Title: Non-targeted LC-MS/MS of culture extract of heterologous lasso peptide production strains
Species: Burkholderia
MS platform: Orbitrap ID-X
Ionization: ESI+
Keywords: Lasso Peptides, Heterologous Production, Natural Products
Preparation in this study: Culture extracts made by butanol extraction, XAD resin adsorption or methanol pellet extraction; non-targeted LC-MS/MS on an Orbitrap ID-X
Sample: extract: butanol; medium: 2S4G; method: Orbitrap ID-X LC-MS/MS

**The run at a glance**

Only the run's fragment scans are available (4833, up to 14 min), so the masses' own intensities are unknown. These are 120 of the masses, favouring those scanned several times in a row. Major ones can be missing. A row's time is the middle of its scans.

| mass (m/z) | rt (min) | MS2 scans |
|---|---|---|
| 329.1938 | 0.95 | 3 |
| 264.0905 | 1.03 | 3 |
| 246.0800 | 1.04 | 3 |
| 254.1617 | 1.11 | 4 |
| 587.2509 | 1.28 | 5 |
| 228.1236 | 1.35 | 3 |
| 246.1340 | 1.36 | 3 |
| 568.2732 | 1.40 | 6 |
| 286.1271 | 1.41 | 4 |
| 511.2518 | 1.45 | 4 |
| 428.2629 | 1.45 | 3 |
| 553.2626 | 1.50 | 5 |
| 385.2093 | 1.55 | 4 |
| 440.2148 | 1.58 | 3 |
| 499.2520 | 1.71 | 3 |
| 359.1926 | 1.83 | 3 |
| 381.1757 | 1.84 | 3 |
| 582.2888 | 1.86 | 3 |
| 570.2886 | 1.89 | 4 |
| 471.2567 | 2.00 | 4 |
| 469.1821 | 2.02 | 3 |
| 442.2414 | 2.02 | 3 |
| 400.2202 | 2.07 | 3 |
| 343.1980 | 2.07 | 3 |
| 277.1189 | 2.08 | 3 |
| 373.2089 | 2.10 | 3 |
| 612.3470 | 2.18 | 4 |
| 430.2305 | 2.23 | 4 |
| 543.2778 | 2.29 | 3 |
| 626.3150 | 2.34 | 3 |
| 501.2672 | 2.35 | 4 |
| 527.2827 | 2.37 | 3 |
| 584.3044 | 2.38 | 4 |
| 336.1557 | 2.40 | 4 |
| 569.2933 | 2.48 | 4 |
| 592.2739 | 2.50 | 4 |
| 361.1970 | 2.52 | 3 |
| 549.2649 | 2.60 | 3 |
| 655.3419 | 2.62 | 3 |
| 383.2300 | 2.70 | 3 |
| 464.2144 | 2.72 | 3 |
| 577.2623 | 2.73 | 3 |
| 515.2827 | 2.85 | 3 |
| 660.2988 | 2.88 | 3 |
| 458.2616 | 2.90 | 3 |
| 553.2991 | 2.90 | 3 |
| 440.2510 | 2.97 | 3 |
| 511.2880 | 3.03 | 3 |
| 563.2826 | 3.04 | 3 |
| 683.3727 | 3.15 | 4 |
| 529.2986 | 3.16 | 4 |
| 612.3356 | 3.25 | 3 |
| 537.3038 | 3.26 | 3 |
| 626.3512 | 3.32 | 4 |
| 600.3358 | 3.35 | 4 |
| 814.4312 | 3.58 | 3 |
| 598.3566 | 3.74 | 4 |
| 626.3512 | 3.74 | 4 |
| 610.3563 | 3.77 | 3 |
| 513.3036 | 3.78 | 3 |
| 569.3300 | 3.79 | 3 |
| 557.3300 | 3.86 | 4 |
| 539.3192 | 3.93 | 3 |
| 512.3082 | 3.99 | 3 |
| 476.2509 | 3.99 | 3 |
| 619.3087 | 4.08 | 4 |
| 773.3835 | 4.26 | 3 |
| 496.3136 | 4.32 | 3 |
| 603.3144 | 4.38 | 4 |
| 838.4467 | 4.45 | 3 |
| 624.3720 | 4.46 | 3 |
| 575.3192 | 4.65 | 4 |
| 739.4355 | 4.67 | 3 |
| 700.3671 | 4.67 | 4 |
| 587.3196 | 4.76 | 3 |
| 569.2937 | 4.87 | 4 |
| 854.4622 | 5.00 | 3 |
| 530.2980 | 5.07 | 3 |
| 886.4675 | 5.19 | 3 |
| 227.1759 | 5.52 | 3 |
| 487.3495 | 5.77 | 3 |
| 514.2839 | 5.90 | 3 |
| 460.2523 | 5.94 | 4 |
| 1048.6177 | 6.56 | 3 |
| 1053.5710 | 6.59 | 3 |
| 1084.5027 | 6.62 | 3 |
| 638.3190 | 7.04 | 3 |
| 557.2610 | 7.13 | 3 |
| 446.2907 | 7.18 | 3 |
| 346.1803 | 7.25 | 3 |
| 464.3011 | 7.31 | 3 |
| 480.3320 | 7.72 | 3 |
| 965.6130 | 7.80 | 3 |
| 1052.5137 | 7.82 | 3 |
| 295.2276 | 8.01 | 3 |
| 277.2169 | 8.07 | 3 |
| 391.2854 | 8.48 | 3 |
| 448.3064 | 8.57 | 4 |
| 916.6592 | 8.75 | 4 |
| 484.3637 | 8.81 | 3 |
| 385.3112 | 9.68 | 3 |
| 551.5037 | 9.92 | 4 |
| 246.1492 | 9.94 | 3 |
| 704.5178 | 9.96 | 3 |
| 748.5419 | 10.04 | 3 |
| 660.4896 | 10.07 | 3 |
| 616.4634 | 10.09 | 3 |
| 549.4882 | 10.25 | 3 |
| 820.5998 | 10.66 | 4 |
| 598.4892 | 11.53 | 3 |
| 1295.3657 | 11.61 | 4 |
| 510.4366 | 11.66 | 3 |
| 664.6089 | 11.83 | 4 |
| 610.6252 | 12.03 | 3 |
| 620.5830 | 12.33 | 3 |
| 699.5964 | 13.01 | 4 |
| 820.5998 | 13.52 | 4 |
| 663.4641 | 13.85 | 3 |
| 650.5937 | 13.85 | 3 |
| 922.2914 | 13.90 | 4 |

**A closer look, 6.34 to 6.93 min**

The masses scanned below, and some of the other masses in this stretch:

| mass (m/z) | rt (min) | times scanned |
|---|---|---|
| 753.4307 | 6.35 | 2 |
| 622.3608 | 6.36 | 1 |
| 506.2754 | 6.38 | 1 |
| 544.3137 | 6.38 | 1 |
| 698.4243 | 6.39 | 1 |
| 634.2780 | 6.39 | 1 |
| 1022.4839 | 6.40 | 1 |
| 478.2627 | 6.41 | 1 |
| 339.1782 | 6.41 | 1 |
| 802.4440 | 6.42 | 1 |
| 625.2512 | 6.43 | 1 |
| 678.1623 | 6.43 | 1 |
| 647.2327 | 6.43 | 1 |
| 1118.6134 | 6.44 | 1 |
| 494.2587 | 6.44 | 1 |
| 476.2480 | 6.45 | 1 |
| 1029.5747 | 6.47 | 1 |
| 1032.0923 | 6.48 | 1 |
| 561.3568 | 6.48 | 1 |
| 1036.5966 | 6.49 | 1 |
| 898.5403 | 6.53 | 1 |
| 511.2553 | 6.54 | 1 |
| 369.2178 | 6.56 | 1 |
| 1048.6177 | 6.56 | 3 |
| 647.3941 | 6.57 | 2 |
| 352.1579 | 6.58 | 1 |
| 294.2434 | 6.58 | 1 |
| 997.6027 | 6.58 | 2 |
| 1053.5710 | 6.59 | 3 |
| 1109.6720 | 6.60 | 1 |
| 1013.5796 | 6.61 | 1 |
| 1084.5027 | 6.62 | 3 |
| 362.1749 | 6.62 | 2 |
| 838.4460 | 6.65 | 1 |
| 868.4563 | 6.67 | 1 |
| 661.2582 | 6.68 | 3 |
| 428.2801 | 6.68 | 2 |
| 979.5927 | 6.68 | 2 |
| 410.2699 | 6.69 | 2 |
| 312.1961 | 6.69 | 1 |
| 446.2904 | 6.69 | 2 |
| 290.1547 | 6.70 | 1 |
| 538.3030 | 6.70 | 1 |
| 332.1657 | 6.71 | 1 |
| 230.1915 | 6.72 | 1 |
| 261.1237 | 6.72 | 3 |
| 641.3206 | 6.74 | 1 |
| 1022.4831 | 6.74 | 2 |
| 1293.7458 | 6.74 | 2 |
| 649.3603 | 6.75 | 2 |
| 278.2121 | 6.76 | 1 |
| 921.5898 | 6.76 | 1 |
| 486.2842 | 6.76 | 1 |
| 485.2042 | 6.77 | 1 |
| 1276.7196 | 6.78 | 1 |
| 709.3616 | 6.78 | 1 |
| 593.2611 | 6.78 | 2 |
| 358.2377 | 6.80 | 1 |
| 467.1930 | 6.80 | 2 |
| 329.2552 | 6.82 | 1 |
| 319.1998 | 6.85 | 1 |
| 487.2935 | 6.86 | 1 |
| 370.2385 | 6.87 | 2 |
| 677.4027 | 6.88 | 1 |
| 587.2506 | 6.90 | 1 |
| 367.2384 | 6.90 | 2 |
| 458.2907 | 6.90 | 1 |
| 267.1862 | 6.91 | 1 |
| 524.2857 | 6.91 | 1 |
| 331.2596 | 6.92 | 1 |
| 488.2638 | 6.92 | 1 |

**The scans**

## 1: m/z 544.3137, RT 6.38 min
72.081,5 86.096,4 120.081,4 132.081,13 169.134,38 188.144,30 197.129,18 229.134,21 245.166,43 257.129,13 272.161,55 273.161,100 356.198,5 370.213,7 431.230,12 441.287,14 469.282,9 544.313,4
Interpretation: Likely formula C28H41N5O6 ([M+H]+, ion C28H42N5O6+). Likely class: Carboxylic acids and derivatives.
Annotated peaks: 72.081: C4H10N+ | 86.096: C5H12N+ | 120.081: C8H10N+ | 132.081: C9H10N+ | 169.134: C9H17N2O+ | 188.144: C13H18N+ | 197.129: C10H17N2O2+ | 229.134: C14H17N2O+ | 245.166: C15H21N2O+ | 257.129: C15H17N2O2+ | 272.161: C12H22N3O4+ | 273.161: C16H21N2O2+ | 356.198: C20H26N3O3+ | 370.213: C21H28N3O3+ | 431.230: C22H31N4O5+ | 441.287: C25H37N4O3+ | 469.282: C26H37N4O4+ | 544.313: C28H42N5O6+ (precursor)

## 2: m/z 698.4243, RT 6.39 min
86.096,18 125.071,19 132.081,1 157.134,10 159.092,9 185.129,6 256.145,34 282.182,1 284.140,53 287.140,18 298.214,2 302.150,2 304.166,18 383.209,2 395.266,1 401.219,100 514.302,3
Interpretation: Low-mass fragments fit 159.092 C10H11N2+, 157.134 C8H17N2O+, 125.071 C6H9N2O+, 86.096 C5H12N+. Often a marker: 86.096 (leucine or isoleucine immonium); isomers are possible. Formula candidates: C35H60N3O11+, score 0.12.

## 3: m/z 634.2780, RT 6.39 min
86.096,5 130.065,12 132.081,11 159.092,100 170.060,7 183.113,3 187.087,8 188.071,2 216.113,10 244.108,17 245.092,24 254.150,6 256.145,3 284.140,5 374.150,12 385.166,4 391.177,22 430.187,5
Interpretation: Likely formula C35H35N7O5 ([M+H]+, ion C35H36N7O5+). Likely class: Polypeptides.
Annotated peaks: 86.096: C5H12N+ | 130.065: C9H8N+ | 132.081: C9H10N+ | 159.092: C10H11N2+ | 170.060: C11H8NO+ | 187.087: C11H11N2O+ | 216.113: C12H14N3O+ | 244.108: C13H14N3O2+ | 245.092: C13H13N2O3+ | 254.150: C12H20N3O3+ | 284.140: C16H18N3O2+ | 374.150: C22H20N3O3+ | 385.166: C23H21N4O2+ | 391.177: C22H23N4O3+ | 430.187: C24H24N5O3+

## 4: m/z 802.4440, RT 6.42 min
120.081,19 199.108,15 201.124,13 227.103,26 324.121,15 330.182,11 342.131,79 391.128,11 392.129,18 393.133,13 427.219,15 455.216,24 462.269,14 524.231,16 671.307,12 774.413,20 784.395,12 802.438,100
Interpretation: Neutral losses: C2H4 to 774.413. Low-mass fragments fit 120.081 C8H10N+. Often a marker: 120.081 (phenylalanine immonium); isomers are possible.

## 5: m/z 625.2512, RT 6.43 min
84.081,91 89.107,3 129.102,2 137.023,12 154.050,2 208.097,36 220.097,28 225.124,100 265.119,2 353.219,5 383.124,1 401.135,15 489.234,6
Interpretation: Tentatively Protochelin, O=C(NCCCCNC(=O)C(CCCCNC(=O)c1cccc(O)c1O)NC(=O)c1cccc(O)c1O)c1cccc(O)c1O (C31H36N4O10, [M+H]+). Likely class: Benzene and substituted derivatives.
Annotated peaks: 84.081: C5H10N+ | 137.023: C7H5O3+ | 208.097: C11H14NO3+ | 220.097: C12H14NO3+ | 225.124: C11H17N2O3+ | 353.219: C17H29N4O4+ | 401.135: C20H21N2O7+ | 489.234: C24H33N4O7+
Structure candidates for C31H36N4O10 [M+H]+, most likely first: Protochelin, O=C(NCCCCNC(=O)C(CCCCNC(=O)c1cccc(O)c1O)NC(=O)c1cccc(O)c1O)c1cccc(O)c1O: 0.67 | O=C(NCCCCC(NC(=O)c1ccc(O)cc1O)C(=O)NCCCCNC(=O)c1cccc(O)c1O)c1ccc(O)c(O)c1: 0.04 | other: 0.29

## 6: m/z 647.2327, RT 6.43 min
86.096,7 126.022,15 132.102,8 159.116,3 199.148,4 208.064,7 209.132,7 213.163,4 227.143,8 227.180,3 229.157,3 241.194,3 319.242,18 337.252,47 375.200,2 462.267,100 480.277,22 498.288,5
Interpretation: Elutes with scan 5, and together they fit one molecule, C31H36N4O10, as [M+H]+ there and [M+Na]+ here. The ion is then C31H36N4NaO10+.

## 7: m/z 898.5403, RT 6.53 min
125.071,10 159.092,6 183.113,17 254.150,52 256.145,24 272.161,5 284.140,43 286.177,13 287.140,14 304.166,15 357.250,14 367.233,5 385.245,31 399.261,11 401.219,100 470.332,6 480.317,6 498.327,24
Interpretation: Low-mass fragments fit 159.092 C10H11N2+, 125.071 C6H9N2O+.

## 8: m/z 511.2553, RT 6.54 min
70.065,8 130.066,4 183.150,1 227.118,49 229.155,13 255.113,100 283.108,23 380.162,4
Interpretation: Likely formula C27H34N4O6 ([M+H]+, ion C27H35N4O6+).
Annotated peaks: 70.065: C4H8N+ | 130.066: C9H8N+ | 227.118: C14H15N2O+ | 229.155: C11H21N2O3+ | 255.113: C15H15N2O2+ | 283.108: C16H15N2O3+

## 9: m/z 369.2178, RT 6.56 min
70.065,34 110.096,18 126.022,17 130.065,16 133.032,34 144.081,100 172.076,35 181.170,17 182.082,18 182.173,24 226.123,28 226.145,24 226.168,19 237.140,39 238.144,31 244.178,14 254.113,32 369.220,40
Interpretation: [M+H]+ of C22H28N2O3, probably Hirsutine, CCC1CN2CCc3c([nH]c4ccccc34)C2CC1C(=COC)C(=O)OC.
Annotated peaks: 70.065: C4H8N+ | 110.096: C7H12N+ | 130.065: C9H8N+ indolylmethyl (quinolinium) | 144.081: C10H10N+ | 172.076: C11H10NO+ | 181.170: C11H21N2+ | 182.082: C9H12NO3+ | 226.123: C15H16NO+ | 226.145: C12H20NO3+ | 237.140: C16H17N2+ | 238.144: C13H20NO3+ | 369.220: C22H29N2O3+ (precursor)
Structure candidates for C22H28N2O3 [M+H]+, most likely first: Hirsutine, CCC1CN2CCc3c([nH]c4ccccc34)C2CC1C(=COC)C(=O)OC: 0.78 | CCC1CC2CC3(C(=O)OC)c4[nH]c5ccccc5c4CCN(C2CO)C13: 0.05 | Alpha-methylyohimbine, COC(=O)C1C(O)CCC2CN3CCc4c([nH]c5ccc(C)cc45)C3CC21: 0.04 | other: 0.13

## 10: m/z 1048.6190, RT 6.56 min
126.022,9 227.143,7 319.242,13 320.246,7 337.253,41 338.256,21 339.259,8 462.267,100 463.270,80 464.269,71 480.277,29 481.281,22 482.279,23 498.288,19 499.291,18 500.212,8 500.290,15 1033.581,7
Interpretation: Ion formula C52H94N3O14S2+; adduct and structure open. Another ion of the same compound would help confirm this.
Annotated peaks: 126.022: C2H8NO3S+ | 227.143: C16H19O+ | 338.256: C19H34N2O3+•

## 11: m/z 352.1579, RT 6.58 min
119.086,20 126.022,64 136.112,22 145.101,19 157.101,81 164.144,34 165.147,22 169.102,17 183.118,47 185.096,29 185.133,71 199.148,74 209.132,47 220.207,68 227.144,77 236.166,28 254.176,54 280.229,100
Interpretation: Low-mass fragments fit 164.144 C11H18N+, 157.101 C12H13+, 145.101 C11H13+, 136.112 C9H14N+, 119.086 C9H11+.

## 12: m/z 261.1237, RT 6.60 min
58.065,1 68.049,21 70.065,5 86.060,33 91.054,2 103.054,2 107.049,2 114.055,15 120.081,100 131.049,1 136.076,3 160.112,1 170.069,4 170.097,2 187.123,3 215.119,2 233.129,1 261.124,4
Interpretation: Tentative: cyclo(Phe-4-Hyp) (C14H16N2O3, [M+H]+), O=C1NC(Cc2ccccc2)C(=O)N2CC(O)CC12, or a close isomer. (Organic acids and derivatives > Carboxylic acids and derivatives).
Annotated peaks: 58.065: C3H8N+ | 68.049: C4H6N+ | 70.065: C4H8N+ | 86.060: C4H8NO+ | 91.054: C7H7+ | 103.054: C8H7+ | 114.055: C5H8NO2+ | 120.081: C8H10N+ | 131.049: C9H7O+ | 160.112: C11H14N+ | 187.123: C12H15N2+ | 215.119: C13H15N2O+ | 261.124: C14H17N2O3+ (precursor)

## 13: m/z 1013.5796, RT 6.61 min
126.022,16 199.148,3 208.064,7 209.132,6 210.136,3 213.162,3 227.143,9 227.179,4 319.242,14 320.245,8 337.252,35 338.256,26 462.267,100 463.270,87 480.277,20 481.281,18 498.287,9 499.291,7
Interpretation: Tentative composition C52H89N2O13S2+. Another ion of the same compound would help confirm this.
Annotated peaks: 126.022: C2H8NO3S+ | 208.064: C7H14NO4S+ | 227.143: C16H19O+ | 320.245: C17H38NS2+ | 338.256: C19H34N2O3+• | 462.267: C26H40NO4S+

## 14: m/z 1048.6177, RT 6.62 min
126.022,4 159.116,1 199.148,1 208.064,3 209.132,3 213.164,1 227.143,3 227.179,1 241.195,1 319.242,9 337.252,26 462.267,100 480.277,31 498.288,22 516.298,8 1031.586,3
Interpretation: Ion formula C52H94N3O14S2+; adduct and structure open. Another ion of the same compound would help confirm this.
Annotated peaks: 126.022: C2H8NO3S+

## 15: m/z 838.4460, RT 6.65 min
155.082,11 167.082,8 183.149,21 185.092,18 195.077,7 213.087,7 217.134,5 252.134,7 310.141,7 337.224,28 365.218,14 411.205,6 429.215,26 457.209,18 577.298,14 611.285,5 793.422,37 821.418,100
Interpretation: Likely formula C41H56N8O10 ([M+NH4]+, ion C41H60N9O10+).
Annotated peaks: 155.082: C7H11N2O2+ | 167.082: C8H11N2O2+ | 183.149: C10H19N2O+ | 185.092: C8H13N2O3+ | 195.077: C9H11N2O3+ | 213.087: C9H13N2O4+ | 217.134: C13H17N2O+ | 252.134: C12H18N3O3+ | 337.224: C17H29N4O3+ | 411.205: C23H23N8+ | 577.298: C27H41N6O8+ | 793.422: C40H57N8O9+ | 821.418: C41H57N8O10+

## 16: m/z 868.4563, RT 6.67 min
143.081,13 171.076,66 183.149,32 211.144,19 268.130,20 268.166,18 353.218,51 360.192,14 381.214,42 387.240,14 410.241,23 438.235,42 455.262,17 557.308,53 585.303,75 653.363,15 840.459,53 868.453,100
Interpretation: Neutral losses: CO to 840.459. Low-mass fragments fit 171.076 C7H11N2O3+, 143.081 C6H11N2O2+.

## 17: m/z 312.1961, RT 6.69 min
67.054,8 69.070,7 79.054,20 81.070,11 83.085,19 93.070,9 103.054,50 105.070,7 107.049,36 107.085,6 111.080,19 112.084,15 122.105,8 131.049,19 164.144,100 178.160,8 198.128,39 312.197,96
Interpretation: Ion formula C20H26NO2+; adduct and structure open.
Annotated peaks: 67.054: C5H7+ | 69.070: C5H9+ | 79.054: C6H7+ | 81.070: C6H9+ | 83.085: C6H11+ | 93.070: C7H9+ | 103.054: C8H7+ | 105.070: C8H9+ | 107.049: C7H7O+ | 107.085: C8H11+ | 111.080: C7H11O+ | 131.049: C9H7O+ | 164.144: C11H18N+ | 178.160: C12H20N+ | 198.128: C14H16N+ | 312.197: C20H26NO2+ (precursor)

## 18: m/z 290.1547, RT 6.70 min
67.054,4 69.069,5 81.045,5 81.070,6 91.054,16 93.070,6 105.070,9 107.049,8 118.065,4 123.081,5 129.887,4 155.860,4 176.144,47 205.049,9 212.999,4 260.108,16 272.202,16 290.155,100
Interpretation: Low-mass fragments fit 123.081 C8H11O+, 118.065 C8H8N+, 107.049 C7H7O+, 105.070 C8H9+, 93.070 C7H9+, 91.054 C7H7+, 81.070 C6H9+, 81.045 C4H5N2+, 69.069 C5H9+, 67.054 C5H7+. Often a marker: 91.054 (benzyl or tropylium); isomers are possible.

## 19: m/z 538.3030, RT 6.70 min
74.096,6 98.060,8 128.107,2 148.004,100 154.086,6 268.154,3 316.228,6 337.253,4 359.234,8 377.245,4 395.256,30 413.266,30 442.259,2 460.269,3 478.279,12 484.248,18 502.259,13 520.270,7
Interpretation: Tentative composition C28H44NO9+. A better scan would help confirm this.
Annotated peaks: 74.096: C4H12N+ | 98.060: C5H8NO+ | 154.086: C8H12NO2+ | 316.228: C20H30NO2+ | 337.253: C24H33O+ | 478.279: C26H40NO7+

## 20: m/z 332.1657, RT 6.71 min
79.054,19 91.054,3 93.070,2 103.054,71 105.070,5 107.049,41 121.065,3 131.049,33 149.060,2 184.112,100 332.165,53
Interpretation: Likely formula C22H22NO2 ([M]+, ion C22H22NO2+).
Annotated peaks: 79.054: C6H7+ | 103.054: C8H7+ | 105.070: C8H9+ | 107.049: C7H7O+ | 131.049: C9H7O+ | 184.112: C13H14N+ | 332.165: C22H22NO2+ (precursor)

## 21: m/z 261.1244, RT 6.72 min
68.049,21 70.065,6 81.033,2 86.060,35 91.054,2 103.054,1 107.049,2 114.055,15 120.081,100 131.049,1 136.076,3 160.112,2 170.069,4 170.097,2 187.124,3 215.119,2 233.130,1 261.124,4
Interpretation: Formula C14H16N2O3, ion [M+H]+. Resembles cyclo(Phe-4-Hyp) (O=C1NC(Cc2ccccc2)C(=O)N2CC(O)CC12) but not peak for peak; possibly an isomer. Compound class: Organic acids and derivatives > Carboxylic acids and derivatives.
Annotated peaks: 68.049: C4H6N+ | 70.065: C4H8N+ | 86.060: C4H8NO+ | 91.054: C7H7+ | 103.054: C8H7+ | 114.055: C5H8NO2+ | 120.081: C8H10N+ | 131.049: C9H7O+ | 160.112: C11H14N+ | 187.124: C12H15N2+ | 215.119: C13H15N2O+ | 261.124: C14H17N2O3+ (precursor)

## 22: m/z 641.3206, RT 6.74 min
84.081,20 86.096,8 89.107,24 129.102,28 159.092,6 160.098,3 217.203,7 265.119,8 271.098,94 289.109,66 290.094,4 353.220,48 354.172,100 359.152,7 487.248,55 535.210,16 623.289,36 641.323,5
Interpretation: Low-mass fragments fit 159.092 C10H11N2+, 129.102 C6H13N2O+, 89.107 C4H13N2+, 86.096 C5H12N+, 84.081 C5H10N+. Often a marker: 84.081 (lysine or pipecolate immonium); isomers are possible.

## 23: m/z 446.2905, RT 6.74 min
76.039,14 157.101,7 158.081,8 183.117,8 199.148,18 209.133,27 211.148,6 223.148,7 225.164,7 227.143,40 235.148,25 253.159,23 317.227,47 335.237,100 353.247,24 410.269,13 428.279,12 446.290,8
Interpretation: Ion formula C26H40NO5+; adduct and structure open. Likely class: Steroids and steroid derivatives.
Annotated peaks: 76.039: C2H6NO2+ | 157.101: C12H13+ | 158.081: C7H12NO3+ | 183.117: C14H15+ | 199.148: C15H19+ | 209.133: C16H17+ | 211.148: C16H19+ | 223.148: C17H19+ | 225.164: C17H21+ | 227.143: C16H19O+ | 235.148: C18H19+ | 253.159: C18H21O+ | 317.227: C24H29+ | 335.237: C24H31O+ | 353.247: C24H33O2+ | 410.269: C26H36NO3+ | 428.279: C26H38NO4+ | 446.290: C26H40NO5+ (precursor)

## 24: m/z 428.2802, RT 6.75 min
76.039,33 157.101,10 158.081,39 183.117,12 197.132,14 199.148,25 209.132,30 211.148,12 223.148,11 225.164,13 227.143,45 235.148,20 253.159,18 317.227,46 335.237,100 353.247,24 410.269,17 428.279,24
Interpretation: Ion formula C26H38NO4+; adduct and structure open. Likely class: Steroids and steroid derivatives.
Annotated peaks: 76.039: C2H6NO2+ | 157.101: C12H13+ | 158.081: C7H12NO3+ | 183.117: C14H15+ | 197.132: C15H17+ | 199.148: C15H19+ | 209.132: C16H17+ | 211.148: C16H19+ | 223.148: C17H19+ | 225.164: C17H21+ | 227.143: C16H19O+ | 235.148: C18H19+ | 253.159: C18H21O+ | 317.227: C24H29+ | 335.237: C24H31O+ | 353.247: C24H33O2+ | 410.269: C26H36NO3+ | 428.279: C26H38NO4+ (precursor)

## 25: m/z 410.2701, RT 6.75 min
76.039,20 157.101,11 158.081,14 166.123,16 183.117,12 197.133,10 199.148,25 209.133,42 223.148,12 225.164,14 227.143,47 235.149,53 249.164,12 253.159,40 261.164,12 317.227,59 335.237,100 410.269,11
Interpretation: Tentative composition C26H36NO3+.
Annotated peaks: 76.039: C2H6NO2+ | 157.101: C12H13+ | 158.081: C7H12NO3+ | 166.123: C10H16NO+ | 183.117: C14H15+ | 197.133: C15H17+ | 199.148: C15H19+ | 209.133: C16H17+ | 223.148: C17H19+ | 225.164: C17H21+ | 227.143: C16H19O+ | 235.149: C18H19+ | 249.164: C19H21+ | 253.159: C18H21O+ | 261.164: C20H21+ | 317.227: C24H29+ | 335.237: C24H31O+ | 410.269: C26H36NO3+ (precursor)

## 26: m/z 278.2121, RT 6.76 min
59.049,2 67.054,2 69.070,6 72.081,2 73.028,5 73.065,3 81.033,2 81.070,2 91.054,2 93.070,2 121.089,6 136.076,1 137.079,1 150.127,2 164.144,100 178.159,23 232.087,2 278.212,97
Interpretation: Ion formula C17H28NO2+; adduct and structure open.
Annotated peaks: 69.070: C5H9+ | 73.028: C3H5O2+ | 164.144: C11H18N+ | 178.159: C12H20N+ | 278.212: C17H28NO2+ (precursor)

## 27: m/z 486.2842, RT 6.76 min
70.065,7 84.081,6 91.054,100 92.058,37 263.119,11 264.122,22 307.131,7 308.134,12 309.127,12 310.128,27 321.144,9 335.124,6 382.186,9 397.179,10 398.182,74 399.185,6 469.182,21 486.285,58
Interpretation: Ion formula C26H41NNaO6+; adduct and structure open. Another ion of the same compound would help confirm this.

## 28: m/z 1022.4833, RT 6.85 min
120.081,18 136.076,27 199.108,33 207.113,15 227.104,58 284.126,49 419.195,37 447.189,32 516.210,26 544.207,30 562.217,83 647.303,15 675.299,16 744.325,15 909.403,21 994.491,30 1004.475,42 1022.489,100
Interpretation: Low-mass fragments fit 136.076 C8H10NO+, 120.081 C8H10N+. Often a marker: 136.076 (tyrosine immonium), 120.081 (phenylalanine immonium); isomers are possible.

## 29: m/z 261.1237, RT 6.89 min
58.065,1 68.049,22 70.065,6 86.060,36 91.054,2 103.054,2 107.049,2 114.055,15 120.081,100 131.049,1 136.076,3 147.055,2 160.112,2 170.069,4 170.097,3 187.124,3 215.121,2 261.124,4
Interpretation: C14H16N2O3, [M+H]+: cyclo(Phe-4-Hyp) or an isomer (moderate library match). O=C1NC(Cc2ccccc2)C(=O)N2CC(O)CC12. Class: Organic acids and derivatives / Carboxylic acids and derivatives.
Annotated peaks: 58.065: C3H8N+ | 68.049: C4H6N+ | 70.065: C4H8N+ | 86.060: C4H8NO+ | 91.054: C7H7+ | 103.054: C8H7+ | 114.055: C5H8NO2+ | 120.081: C8H10N+ | 131.049: C9H7O+ | 160.112: C11H14N+ | 187.124: C12H15N2+ | 261.124: C14H17N2O3+ (precursor)

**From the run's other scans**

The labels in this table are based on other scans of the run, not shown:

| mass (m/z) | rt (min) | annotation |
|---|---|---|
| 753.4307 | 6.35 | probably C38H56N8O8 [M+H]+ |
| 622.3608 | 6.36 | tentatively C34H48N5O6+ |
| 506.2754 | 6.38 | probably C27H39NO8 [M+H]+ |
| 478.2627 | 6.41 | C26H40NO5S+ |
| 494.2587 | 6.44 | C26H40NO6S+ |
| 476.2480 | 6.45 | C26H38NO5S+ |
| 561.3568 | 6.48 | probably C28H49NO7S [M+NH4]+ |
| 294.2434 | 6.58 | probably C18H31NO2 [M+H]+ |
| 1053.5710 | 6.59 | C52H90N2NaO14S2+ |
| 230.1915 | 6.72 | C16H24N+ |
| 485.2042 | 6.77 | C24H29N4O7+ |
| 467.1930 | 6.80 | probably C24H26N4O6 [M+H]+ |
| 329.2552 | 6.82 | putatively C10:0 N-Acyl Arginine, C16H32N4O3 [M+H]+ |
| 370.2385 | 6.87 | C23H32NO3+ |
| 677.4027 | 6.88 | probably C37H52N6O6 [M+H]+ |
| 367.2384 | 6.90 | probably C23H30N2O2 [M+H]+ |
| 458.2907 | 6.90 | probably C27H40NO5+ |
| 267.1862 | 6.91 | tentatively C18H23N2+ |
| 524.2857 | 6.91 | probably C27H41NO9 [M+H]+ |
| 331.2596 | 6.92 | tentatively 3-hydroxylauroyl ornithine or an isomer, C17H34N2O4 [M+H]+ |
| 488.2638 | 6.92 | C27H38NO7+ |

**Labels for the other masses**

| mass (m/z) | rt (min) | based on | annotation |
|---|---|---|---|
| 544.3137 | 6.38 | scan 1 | probably C28H41N5O6 [M+H]+ |
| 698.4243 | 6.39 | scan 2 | unknown |
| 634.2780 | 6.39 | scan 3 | probably C35H35N7O5 [M+H]+ |
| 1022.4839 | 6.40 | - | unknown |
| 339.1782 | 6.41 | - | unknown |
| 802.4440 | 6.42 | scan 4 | unknown |
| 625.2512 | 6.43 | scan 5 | tentatively Protochelin, C31H36N4O10 [M+H]+ |
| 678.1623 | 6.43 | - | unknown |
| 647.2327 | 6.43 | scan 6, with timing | probably [M+Na]+ of the molecule that gives 625.2512 (tentatively Protochelin) |
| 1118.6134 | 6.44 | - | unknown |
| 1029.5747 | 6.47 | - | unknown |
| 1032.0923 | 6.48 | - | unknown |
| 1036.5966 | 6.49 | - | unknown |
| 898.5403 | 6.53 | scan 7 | unknown |
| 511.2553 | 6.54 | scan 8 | probably C27H34N4O6 [M+H]+ |
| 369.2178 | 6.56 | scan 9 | likely Hirsutine, C22H28N2O3 [M+H]+ |
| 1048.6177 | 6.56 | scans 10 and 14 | probably C52H94N3O14S2+ |
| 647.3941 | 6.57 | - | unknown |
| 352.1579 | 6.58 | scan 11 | unknown |
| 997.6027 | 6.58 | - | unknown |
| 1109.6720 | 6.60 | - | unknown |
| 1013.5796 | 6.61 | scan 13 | tentatively C52H89N2O13S2+ |
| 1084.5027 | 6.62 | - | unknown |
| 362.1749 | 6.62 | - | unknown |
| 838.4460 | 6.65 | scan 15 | probably C41H56N8O10 [M+NH4]+ |
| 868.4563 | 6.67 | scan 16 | unknown |
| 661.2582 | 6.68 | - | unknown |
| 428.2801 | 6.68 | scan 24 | C26H38NO4+ |
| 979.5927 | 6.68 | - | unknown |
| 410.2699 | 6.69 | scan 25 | tentatively C26H36NO3+ |
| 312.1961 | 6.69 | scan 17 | C20H26NO2+ |
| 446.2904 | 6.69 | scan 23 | C26H40NO5+ |
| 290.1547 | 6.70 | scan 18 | unknown |
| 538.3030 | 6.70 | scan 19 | tentatively C28H44NO9+ |
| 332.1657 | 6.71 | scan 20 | probably C22H22NO2 [M]+ |
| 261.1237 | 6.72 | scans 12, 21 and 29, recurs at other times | tentatively cyclo(Phe-4-Hyp) or an isomer, C14H16N2O3 [M+H]+ (perhaps background, or a peak's tail) |
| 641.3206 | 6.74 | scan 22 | unknown |
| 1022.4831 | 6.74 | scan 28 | unknown |
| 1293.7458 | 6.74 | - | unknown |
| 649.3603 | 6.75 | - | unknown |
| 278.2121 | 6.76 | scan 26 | C17H28NO2+ |
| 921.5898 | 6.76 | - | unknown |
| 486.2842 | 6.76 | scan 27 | probably C26H41NNaO6+ |
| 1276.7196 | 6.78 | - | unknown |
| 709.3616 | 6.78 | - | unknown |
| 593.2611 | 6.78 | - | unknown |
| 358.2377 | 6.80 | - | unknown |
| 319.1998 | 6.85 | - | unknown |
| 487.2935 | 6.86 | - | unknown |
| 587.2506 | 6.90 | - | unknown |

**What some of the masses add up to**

- At 6.43 min, 2 masses probably come from one molecule, tentatively Protochelin (C31H36N4O10): 625.2512 [M+H]+ and 647.2327 [M+Na]+.